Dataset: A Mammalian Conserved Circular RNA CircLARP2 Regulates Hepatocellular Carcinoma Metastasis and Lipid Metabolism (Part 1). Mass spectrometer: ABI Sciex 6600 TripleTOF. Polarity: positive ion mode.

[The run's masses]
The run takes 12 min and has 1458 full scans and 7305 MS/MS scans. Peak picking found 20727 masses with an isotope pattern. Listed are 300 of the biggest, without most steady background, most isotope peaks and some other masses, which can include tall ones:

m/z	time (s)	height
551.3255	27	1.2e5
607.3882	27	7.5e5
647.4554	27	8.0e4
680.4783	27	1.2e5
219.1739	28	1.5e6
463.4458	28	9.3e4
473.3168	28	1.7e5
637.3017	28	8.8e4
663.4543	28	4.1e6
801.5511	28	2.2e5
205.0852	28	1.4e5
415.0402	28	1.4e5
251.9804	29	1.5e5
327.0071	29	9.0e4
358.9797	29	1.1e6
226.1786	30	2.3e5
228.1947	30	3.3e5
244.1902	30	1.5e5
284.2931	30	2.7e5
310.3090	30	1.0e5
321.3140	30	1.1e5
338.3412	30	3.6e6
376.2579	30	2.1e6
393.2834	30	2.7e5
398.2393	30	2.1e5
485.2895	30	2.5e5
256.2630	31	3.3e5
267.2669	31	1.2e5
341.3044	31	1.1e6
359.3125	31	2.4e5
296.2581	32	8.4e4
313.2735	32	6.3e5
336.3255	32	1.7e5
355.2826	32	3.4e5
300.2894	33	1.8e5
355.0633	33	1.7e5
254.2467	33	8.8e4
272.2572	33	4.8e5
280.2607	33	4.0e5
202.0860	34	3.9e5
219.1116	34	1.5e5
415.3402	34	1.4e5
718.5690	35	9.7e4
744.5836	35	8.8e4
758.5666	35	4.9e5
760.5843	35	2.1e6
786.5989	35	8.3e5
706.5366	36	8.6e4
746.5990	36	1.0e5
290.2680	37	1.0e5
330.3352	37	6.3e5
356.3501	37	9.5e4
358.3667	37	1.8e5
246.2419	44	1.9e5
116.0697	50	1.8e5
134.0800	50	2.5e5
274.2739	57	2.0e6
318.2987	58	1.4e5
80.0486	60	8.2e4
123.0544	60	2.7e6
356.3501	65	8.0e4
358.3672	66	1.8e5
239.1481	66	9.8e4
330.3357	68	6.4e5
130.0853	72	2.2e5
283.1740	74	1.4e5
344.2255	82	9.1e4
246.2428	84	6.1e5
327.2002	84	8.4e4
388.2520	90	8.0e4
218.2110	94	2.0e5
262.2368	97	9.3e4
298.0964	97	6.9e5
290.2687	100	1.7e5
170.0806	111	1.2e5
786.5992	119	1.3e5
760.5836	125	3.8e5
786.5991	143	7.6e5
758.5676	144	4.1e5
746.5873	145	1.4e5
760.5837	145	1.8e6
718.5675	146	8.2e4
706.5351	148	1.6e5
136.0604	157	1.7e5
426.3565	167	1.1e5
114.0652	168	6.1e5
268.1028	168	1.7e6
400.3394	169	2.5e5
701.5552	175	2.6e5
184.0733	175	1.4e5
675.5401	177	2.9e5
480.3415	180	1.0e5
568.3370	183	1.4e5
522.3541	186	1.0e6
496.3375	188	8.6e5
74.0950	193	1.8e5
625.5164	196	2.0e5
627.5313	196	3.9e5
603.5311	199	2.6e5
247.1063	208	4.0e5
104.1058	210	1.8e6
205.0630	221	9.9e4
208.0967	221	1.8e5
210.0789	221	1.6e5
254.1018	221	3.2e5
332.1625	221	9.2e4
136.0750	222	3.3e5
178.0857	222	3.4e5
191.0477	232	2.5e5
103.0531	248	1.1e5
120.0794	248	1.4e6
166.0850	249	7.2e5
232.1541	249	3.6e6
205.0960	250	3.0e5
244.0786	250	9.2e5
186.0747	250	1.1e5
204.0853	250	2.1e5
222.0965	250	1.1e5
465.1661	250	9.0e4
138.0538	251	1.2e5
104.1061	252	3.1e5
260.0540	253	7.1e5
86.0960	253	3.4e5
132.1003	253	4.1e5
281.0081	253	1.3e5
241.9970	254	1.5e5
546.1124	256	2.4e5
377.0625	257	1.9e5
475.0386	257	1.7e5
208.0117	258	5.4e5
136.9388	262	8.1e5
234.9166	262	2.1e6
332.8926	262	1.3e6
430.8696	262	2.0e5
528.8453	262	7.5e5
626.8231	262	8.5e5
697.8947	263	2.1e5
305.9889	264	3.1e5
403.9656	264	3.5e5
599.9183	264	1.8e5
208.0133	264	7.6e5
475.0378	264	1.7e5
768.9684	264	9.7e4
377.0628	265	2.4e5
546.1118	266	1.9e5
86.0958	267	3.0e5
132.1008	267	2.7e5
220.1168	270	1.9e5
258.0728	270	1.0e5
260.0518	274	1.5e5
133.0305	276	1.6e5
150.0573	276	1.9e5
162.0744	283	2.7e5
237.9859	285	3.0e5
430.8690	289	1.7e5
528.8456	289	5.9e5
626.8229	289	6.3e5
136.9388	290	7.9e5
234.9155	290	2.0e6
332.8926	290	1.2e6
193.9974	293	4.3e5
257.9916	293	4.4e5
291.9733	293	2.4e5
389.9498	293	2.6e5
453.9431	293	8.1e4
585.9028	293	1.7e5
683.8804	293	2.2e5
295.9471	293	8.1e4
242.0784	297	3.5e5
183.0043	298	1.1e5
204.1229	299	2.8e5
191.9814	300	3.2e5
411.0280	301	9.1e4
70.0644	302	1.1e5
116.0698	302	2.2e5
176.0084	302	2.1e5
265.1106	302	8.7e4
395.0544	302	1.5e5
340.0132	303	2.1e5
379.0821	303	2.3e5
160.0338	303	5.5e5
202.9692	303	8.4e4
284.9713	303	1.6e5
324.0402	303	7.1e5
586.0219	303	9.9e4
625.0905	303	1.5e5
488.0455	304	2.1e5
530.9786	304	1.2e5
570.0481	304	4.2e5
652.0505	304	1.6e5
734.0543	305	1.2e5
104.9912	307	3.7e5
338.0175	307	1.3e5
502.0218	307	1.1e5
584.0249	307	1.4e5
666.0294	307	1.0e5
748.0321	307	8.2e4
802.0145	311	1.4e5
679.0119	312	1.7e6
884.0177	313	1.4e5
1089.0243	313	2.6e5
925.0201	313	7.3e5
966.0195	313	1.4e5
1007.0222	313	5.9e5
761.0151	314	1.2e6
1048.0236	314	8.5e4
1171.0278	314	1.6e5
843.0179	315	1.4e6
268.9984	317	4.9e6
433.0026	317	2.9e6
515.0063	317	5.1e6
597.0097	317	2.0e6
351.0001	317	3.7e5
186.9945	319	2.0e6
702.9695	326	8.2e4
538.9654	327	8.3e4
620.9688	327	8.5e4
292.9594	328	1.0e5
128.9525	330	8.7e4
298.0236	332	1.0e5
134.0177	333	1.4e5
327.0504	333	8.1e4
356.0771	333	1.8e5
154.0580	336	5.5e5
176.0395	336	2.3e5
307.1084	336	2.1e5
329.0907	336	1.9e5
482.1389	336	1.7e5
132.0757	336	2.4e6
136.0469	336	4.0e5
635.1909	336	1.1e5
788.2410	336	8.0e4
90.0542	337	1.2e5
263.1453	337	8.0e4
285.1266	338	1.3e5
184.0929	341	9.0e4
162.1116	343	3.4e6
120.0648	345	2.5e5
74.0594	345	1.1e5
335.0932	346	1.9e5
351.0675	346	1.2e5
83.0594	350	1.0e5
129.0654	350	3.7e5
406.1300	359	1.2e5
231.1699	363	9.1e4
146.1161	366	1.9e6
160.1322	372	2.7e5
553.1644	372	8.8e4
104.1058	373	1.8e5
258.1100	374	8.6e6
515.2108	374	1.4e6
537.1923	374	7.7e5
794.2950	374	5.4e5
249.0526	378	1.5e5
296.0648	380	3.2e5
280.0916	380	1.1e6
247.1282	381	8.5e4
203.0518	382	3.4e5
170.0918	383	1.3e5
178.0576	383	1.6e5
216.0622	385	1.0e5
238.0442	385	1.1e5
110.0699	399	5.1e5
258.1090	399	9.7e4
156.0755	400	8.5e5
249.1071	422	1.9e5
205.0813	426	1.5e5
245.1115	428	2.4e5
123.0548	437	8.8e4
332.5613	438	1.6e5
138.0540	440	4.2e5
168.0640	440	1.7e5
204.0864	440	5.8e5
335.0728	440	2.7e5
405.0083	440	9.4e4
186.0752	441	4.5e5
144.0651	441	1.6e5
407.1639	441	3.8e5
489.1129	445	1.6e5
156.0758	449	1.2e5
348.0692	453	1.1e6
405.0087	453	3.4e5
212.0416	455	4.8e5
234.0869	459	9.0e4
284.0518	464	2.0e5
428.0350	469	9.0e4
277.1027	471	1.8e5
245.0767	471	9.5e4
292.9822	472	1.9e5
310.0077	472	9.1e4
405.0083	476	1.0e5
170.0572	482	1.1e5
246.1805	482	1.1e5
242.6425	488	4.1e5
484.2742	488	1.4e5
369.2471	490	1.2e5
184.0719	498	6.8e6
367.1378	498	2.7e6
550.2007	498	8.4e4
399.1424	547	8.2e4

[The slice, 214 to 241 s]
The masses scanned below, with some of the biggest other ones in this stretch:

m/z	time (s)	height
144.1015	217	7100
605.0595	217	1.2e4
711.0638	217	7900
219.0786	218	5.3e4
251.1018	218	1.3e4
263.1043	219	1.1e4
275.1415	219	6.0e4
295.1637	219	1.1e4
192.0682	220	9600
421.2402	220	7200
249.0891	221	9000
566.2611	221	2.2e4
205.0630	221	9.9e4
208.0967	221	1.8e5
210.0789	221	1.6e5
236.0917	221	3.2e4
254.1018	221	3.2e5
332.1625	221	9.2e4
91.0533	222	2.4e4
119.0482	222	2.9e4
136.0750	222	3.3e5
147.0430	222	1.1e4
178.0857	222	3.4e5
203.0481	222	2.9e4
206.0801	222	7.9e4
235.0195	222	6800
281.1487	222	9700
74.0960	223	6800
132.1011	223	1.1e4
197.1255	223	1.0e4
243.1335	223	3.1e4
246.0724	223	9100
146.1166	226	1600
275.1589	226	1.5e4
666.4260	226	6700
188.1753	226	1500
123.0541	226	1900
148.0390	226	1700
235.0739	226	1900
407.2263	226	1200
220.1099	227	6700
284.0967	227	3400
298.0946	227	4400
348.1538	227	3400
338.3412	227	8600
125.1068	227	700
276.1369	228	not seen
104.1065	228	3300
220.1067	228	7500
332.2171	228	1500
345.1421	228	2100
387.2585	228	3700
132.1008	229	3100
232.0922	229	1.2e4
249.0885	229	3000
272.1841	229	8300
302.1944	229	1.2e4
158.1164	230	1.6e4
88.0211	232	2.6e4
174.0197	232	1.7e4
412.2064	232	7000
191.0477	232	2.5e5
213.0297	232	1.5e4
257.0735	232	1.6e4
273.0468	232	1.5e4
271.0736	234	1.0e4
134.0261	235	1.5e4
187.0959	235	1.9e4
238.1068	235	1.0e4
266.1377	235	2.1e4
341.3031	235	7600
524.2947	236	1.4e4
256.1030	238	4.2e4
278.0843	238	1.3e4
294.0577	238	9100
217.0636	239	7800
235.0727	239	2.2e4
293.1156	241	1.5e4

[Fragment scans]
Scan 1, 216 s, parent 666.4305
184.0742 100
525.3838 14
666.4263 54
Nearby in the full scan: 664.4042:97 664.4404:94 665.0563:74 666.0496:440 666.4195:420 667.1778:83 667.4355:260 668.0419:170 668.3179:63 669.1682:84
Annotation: Tentative composition C33H65NO10P+. Likely class: Glycerophospholipids. This scan alone may not settle the call.

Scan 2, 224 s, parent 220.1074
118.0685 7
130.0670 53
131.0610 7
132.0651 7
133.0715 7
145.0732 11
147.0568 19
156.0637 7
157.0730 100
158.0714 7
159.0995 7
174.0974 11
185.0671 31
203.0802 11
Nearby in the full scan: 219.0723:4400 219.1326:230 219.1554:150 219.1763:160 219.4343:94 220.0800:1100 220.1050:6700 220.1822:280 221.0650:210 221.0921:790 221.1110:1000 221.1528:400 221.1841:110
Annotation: Tentative composition C11H14N3O2+. The call may need more than this one scan. Some main peaks are unassigned, so the spectrum may be mixed.

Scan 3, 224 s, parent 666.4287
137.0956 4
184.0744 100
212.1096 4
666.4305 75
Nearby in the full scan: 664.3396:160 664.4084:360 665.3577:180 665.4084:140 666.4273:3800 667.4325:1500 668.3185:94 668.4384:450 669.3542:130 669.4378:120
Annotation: Tentatively the lipid PC 25:1;O2 (C33H64NO10P, [M+H]+). This scan alone may not settle the call.
Peaks: 666.4305 C33H65NO10P+ precursor; 137.0956 C9H13O+

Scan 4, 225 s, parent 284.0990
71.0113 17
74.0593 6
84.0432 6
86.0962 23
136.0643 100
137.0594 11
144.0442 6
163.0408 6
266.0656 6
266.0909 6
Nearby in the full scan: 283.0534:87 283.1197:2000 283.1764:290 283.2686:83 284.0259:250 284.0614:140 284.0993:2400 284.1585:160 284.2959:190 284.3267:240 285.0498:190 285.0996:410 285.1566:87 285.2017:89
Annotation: Ion C10H14N5O5+, likely [M+H]+ of C10H13N5O5; structure open.
Peaks: 84.0432 C4H6NO+; 74.0593 C3H8NO+

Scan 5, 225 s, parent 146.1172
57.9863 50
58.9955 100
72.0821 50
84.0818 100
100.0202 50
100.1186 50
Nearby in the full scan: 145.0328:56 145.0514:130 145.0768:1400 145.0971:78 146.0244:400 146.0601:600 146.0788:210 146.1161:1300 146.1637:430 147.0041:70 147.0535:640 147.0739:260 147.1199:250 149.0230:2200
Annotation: Tentative composition C7H16NO2+. Some main peaks are unassigned, so the spectrum may be mixed. The spectrum may be mixed.

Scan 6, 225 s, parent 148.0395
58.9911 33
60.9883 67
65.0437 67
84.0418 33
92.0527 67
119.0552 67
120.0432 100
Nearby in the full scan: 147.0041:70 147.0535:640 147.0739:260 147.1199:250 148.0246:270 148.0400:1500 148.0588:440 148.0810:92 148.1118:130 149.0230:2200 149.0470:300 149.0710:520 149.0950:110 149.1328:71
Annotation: Tentative composition C8H6NO2+. Some main peaks are unassigned, so the spectrum may be mixed.

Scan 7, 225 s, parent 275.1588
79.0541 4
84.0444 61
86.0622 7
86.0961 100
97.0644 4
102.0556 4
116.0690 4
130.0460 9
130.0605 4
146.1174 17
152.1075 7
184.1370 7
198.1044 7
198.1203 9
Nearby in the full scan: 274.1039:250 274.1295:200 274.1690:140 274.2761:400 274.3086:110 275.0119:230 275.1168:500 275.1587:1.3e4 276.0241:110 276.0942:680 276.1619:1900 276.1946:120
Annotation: Ion C12H23N2O5+, likely [M+H]+ of C12H22N2O5; structure open. Likely class: Carboxylic acids and derivatives.
Peaks: 152.1075 C9H14NO+ (C3H9NO4 lost); 146.1174 C7H16NO2+ (C5H7NO3 lost); 116.0690 C5H10NO2+ (C7H13NO3 lost); 102.0556 C4H8NO2+ (C8H15NO3 lost); 97.0644 C6H9O+ (C6H14N2O4 lost); 86.0961 C5H12N+ (C7H11NO5 lost); 84.0444 C4H6NO+ (C8H17NO4 lost); 79.0541 C6H7+ (C6H16N2O5 lost)

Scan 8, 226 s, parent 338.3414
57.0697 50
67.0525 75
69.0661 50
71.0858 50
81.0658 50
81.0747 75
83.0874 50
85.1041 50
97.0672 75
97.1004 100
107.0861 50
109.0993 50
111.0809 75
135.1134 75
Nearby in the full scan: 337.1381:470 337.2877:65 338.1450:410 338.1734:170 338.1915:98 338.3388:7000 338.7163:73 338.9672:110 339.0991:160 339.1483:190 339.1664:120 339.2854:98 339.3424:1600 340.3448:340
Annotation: Ion formula C22H44NO+; adduct and structure open. Some main peaks are unassigned, so the spectrum may be mixed.

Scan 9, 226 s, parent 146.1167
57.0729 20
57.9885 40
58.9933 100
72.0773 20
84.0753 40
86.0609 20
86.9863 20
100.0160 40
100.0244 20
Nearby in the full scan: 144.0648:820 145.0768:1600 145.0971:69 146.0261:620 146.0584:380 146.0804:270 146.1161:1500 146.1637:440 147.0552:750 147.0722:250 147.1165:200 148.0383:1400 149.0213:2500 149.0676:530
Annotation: Appears at about the same time as scan 7, which has this ion among its fragments, so it may be a piece broken off in the ion source. From this scan alone: Tentative composition C7H16NO2+. This scan alone may not settle the call. Some main peaks are unassigned, so the spectrum may be mixed. The spectrum may be mixed.

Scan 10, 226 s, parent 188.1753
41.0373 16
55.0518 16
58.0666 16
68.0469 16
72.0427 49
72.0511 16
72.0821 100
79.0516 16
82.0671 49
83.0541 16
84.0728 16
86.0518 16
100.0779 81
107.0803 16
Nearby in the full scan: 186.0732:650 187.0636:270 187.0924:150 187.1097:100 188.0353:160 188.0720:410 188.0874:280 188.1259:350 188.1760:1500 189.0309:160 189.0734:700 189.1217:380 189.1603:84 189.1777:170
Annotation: Ion C9H22N3O+, likely [M+H]+ of C9H21N3O; structure open. Some main peaks are unassigned, so the spectrum may be mixed.

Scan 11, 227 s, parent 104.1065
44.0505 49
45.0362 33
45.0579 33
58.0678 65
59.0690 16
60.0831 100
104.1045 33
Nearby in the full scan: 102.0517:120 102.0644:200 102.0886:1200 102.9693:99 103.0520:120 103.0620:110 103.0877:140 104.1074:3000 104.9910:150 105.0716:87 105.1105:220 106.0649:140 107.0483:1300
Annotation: Ion formula C5H14NO+; adduct and structure open. This scan alone may not settle the call. Some main peaks are unassigned, so the spectrum may be mixed.

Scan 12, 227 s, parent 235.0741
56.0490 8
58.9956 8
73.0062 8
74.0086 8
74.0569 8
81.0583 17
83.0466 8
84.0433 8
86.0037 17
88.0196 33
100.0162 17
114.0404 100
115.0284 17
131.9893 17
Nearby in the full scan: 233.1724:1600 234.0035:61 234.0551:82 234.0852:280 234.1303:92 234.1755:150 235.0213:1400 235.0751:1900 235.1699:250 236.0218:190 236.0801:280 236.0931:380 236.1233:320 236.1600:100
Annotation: Tentative composition C8H15N2O4S+. The call may need more than this one scan.

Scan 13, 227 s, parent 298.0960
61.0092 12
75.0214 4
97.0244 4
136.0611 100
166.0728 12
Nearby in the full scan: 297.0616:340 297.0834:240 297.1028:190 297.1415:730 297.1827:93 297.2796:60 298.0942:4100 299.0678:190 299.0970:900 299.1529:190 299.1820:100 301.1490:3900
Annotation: [M+H]+ of C11H15N5O3S: 5'-methylthioadenosine, CSCC1OC(n2cnc3c(N)ncnc32)C(O)C1O. Likely class: 5'-deoxyribonucleosides.
Peaks: 166.0728 C6H8N5O+ (C5H8O2S lost); 136.0611 C5H6N5+ protonated adenine; 61.0092 C2H5S+
Candidates for C11H15N5O3S [M+H]+, with the chance of each: 5'-methylthioadenosine, CSCC1OC(n2cnc3c(N)ncnc32)C(O)C1O (0.94); not listed (0.06)

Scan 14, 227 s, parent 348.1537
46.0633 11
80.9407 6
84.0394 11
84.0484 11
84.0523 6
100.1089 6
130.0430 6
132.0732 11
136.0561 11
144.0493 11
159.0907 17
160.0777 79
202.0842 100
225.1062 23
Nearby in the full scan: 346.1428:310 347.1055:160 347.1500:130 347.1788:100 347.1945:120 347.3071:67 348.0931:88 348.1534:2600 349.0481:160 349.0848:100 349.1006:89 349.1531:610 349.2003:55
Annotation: Ion C17H22N3O5+, likely [M+H]+ of C17H21N3O5; structure open. Some main peaks are unassigned, so the spectrum may be mixed.

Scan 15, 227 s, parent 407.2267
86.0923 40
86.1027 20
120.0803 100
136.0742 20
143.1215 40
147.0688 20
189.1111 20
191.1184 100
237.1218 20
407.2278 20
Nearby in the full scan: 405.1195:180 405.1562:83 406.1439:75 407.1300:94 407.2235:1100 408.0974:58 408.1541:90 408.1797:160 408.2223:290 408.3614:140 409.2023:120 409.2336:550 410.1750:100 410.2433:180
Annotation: Ion C20H31N4O5+, likely [M+H]+ of C20H30N4O5; structure open. Likely class: Polypeptides.
Peaks: 407.2278 C20H31N4O5+ precursor; 237.1218 C12H17N2O3+ (C8H14N2O2 lost); 191.1184 C11H15N2O+; 189.1111 C9H17O4+; 120.0803 C8H10N+
Candidates for C20H30N4O5 [M+H]+, with the chance of each: CCC(C)C(NC(=O)CNC(=O)C(Cc1ccccc1)NC(=O)C(C)N)C(=O)O (in silico) (0.10); CC(C)CC(NC(=O)CNC(=O)C(Cc1ccccc1)NC(=O)C(C)N)C(=O)O (in silico) (0.03); not listed (0.87)

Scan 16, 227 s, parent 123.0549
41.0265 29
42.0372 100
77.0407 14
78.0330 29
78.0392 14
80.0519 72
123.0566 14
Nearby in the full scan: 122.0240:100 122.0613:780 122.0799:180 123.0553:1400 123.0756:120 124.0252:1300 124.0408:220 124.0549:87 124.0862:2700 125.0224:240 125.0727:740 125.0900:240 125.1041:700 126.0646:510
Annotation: Ion formula C6H7N2O+; adduct and structure open. This scan alone may not settle the call. Some main peaks are unassigned, so the spectrum may be mixed.

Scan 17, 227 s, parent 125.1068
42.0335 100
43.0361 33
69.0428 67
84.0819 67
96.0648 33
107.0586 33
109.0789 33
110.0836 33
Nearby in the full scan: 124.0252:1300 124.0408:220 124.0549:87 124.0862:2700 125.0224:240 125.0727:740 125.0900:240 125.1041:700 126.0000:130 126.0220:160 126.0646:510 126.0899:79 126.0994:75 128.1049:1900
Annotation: Tentative composition C7H13N2+. The spectrum may be mixed.
Peaks: 84.0819 C5H10N+ (C2H3N lost); 42.0335 C2H4N+ (C5H9N lost)

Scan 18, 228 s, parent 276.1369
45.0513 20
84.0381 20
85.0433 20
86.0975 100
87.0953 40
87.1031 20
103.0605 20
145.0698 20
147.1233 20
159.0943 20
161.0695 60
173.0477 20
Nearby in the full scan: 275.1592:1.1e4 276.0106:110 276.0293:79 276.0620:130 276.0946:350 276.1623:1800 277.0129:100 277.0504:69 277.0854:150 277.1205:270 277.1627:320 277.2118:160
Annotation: Fragments with one fitting formula: 86.0975 C5H12N+. No formula scored well. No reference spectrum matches.

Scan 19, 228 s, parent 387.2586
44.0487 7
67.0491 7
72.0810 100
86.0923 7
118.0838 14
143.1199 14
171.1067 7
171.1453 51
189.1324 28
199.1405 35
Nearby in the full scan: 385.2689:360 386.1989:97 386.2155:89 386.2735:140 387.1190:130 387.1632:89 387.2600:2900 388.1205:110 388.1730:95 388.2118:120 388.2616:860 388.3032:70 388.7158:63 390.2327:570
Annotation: Ion formula C18H35N4O5+; adduct and structure open. This scan alone may not settle the call. Some main peaks are unassigned, so the spectrum may be mixed.

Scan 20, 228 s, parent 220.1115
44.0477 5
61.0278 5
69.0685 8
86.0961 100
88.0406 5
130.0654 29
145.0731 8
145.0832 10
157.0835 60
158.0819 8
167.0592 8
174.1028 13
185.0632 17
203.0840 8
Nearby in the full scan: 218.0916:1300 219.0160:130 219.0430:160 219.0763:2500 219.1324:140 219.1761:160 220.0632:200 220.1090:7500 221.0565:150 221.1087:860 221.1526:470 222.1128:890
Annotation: Fragments with one fitting formula: 130.0654 C9H8N+, 86.0961 C5H12N+, 69.0685 C5H9+, 61.0278 C2H5O2+. No formula scored well. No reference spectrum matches.

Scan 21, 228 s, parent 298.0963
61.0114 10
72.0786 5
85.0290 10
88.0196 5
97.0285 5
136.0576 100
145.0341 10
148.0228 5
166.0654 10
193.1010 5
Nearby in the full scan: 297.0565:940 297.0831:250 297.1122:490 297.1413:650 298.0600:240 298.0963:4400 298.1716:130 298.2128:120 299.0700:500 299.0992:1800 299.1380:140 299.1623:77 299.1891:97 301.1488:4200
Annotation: Fragments with one fitting formula: 85.0290 C4H5O2+. No formula scored well. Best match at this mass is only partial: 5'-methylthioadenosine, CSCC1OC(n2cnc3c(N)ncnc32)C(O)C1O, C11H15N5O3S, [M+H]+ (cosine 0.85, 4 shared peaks).

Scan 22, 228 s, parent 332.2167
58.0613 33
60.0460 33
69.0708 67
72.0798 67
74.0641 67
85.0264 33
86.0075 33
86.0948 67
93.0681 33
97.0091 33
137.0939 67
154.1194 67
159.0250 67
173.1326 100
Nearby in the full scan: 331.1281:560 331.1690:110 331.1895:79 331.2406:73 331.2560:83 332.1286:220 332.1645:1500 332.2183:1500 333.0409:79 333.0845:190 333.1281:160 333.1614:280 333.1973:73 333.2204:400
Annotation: Tentative composition C15H30N3O5+. The call may need more than this one scan. The spectrum may be mixed.

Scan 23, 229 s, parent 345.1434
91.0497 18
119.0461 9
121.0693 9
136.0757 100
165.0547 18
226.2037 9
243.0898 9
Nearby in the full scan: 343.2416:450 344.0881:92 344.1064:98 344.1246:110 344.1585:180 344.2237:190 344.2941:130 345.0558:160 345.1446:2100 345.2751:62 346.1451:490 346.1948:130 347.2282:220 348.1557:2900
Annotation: Likely Tyr-Tyr, NC(Cc1ccc(O)cc1)C(=O)NC(Cc1ccc(O)cc1)C(=O)O or a close isomer (C18H20N2O5, [M+H]+). Likely class: Carboxylic acids and derivatives.
Peaks: 243.0898 C17H11N2+; 165.0547 C9H9O3+ (C9H12N2O2 lost); 136.0757 C8H10NO+; 119.0461 C3H7N2O3+; 91.0497 C2H7N2O2+

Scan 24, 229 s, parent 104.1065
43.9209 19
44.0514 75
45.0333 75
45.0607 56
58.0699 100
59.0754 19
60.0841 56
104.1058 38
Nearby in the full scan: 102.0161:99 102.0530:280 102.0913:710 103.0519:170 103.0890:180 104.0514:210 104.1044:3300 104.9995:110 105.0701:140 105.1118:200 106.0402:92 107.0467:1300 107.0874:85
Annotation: Tentative composition C5H14NO+. Some main peaks are unassigned, so the spectrum may be mixed.

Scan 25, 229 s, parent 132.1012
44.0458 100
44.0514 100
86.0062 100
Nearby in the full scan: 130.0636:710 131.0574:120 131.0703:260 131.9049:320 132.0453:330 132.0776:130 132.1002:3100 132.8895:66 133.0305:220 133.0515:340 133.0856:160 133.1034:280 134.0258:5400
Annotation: Tentative composition C6H14NO2+. Some main peaks are unassigned, so the spectrum may be mixed.

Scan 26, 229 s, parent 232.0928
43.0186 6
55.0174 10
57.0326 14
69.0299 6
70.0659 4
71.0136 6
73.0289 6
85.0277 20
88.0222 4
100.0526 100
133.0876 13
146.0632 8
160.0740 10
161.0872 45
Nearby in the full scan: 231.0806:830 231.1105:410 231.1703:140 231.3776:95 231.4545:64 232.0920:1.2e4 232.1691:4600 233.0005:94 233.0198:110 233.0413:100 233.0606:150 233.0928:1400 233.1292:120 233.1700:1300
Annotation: Fragments with one fitting formula: 73.0289 C3H5O2+, 71.0136 C3H3O2+, 57.0326 C3H5O+, 55.0174 C3H3O+, 43.0186 C2H3O+. No formula scored well. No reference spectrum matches.

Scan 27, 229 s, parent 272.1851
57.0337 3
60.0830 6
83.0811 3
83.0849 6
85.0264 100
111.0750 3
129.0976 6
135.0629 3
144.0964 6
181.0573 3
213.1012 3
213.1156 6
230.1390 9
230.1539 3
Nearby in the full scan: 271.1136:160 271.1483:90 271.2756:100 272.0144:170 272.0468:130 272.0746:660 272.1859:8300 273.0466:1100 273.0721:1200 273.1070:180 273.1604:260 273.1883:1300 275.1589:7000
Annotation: Tentative composition C14H26NO4+. The call may need more than this one scan. Some main peaks are unassigned, so the spectrum may be mixed.

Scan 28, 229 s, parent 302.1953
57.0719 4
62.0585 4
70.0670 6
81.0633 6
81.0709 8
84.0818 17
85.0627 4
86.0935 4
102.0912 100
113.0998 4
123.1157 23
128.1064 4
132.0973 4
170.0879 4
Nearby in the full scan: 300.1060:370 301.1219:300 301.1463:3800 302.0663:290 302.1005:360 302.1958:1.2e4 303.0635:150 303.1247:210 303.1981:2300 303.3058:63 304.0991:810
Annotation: Tentatively CC1(C)CC(OC(=O)CCC(=O)O)CC(C)(C)N1CCO (C15H27NO5, [M+H]+).
Peaks: 128.1064 C7H14NO+ (C8H14O4 lost); 123.1157 C9H15+ (C6H13NO5 lost); 102.0912 C5H12NO+; 84.0818 C5H10N+; 81.0709 C6H9+; 62.0585 C2H8NO+
Candidates for C15H27NO5 [M+H]+, with the chance of each: CC1(C)CC(OC(=O)CCC(=O)O)CC(C)(C)N1CCO (0.61); CC1(C)CC(O)CC(C)(C)N1CCOC(=O)CCC(=O)O (0.05); CCON1C(C)(C)CC(OC(=O)CCC(=O)O)CC1(C)C (0.04); CC(O)N1C(C)(C)CC(OC(=O)CCC(=O)O)CC1(C)C (0.03); not listed (0.27)

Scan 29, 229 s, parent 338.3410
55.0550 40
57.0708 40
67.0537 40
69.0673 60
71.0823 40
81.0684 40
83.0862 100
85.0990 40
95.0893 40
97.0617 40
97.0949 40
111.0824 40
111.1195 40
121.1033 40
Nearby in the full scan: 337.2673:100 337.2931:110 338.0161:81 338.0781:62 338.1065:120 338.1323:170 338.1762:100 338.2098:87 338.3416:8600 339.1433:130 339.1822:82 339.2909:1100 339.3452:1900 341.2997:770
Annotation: Ion formula C22H44NO+; adduct and structure open. Some main peaks are unassigned, so the spectrum may be mixed.

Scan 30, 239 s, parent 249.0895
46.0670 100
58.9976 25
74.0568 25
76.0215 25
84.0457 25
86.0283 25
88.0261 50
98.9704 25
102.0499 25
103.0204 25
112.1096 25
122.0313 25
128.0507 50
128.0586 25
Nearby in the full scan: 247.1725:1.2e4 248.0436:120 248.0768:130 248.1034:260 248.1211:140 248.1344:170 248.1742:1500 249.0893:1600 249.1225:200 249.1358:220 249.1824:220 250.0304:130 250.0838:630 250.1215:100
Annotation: Tentative composition C9H17N2O4S+. This scan alone may not settle the call.

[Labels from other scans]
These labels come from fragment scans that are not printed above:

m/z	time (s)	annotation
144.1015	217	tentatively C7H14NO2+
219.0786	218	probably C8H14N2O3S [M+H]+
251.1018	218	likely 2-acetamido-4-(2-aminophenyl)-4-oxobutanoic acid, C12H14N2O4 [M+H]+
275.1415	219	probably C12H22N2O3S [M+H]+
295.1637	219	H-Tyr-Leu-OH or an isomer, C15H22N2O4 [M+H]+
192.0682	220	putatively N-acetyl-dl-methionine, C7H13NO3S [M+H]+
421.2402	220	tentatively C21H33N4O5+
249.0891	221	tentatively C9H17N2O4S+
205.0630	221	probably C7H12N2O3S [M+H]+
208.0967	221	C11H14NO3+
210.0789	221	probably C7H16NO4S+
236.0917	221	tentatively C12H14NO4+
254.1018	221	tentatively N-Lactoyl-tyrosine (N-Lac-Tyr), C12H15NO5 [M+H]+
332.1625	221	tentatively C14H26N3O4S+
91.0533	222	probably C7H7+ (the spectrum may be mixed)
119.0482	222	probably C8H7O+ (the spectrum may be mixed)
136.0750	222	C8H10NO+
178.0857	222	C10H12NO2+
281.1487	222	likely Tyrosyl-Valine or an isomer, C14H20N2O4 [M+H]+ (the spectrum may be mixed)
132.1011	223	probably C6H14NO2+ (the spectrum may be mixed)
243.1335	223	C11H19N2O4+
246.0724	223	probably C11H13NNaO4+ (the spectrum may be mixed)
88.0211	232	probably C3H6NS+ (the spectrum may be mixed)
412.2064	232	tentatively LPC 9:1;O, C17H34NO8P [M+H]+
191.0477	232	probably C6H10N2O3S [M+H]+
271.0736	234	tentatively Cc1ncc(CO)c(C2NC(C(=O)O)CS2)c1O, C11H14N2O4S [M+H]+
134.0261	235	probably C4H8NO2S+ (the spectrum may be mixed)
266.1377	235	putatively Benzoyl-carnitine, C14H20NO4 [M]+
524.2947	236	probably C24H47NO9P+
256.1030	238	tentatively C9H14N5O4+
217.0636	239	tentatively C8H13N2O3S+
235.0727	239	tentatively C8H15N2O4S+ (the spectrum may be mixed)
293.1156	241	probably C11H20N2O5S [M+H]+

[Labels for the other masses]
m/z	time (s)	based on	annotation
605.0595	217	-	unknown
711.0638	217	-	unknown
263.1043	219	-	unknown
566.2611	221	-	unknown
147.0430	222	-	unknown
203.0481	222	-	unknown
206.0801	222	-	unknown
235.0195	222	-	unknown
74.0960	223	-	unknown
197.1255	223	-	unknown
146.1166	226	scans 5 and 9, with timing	C7H16NO2+, probably an in-source fragment of the molecule that gives 275.1589 (C12H22N2O5)
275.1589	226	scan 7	probably C12H22N2O5 [M+H]+
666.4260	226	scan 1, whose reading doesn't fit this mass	unknown
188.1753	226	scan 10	probably C9H21N3O [M+H]+ (the spectrum may be mixed)
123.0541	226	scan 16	probably C6H7N2O+ (the spectrum may be mixed)
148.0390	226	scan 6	tentatively C8H6NO2+ (the spectrum may be mixed)
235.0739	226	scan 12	tentatively C8H15N2O4S+
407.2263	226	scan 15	probably C20H30N4O5 [M+H]+
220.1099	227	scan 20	unknown
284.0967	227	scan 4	probably C10H13N5O5 [M+H]+
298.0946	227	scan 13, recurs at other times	5'-methylthioadenosine, C11H15N5O3S [M+H]+ (perhaps background, or a peak's tail)
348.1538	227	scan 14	probably C17H21N3O5 [M+H]+ (the spectrum may be mixed)
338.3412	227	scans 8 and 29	probably C22H44NO+ (the spectrum may be mixed)
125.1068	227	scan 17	tentatively C7H13N2+ (the spectrum may be mixed)
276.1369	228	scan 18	unknown
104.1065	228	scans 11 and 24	probably C5H14NO+ (the spectrum may be mixed)
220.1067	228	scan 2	tentatively C11H14N3O2+ (the spectrum may be mixed)
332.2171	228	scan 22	tentatively C15H30N3O5+ (the spectrum may be mixed)
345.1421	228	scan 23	likely Tyr-Tyr or an isomer, C18H20N2O5 [M+H]+
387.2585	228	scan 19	probably C18H35N4O5+ (the spectrum may be mixed)
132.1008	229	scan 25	tentatively C6H14NO2+ (the spectrum may be mixed)
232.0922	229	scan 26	unknown
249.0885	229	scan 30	tentatively C9H17N2O4S+
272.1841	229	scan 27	tentatively C14H26NO4+ (the spectrum may be mixed)
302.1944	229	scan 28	tentatively CC1(C)CC(OC(=O)CCC(=O)O)CC(C)(C)N1CCO, C15H27NO5 [M+H]+, usually a lab contaminant
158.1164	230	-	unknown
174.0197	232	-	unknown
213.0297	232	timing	probably [M+Na]+ of the molecule that gives 191.0477 (C6H10N2O3S)
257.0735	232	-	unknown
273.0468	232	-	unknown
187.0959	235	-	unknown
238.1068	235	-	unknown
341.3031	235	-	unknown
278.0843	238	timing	probably [M+Na]+ of the molecule that gives 256.1030 (tentatively C9H13N5O4)
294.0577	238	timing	probably [M+K]+ of the molecule that gives 256.1030 (tentatively C9H13N5O4)

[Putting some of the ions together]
- At 226 s, 2 masses probably come from one molecule, C12H22N2O5: 275.1589 [M+H]+ and 146.1166 fragment.
- At 232 s, 2 masses probably come from one molecule, C6H10N2O3S: 191.0477 [M+H]+ and 213.0297 [M+Na]+.
- At 238 s, 3 masses probably come from one molecule, C9H13N5O4: 256.1030 [M+H]+, 278.0843 [M+Na]+ and 294.0577 [M+K]+.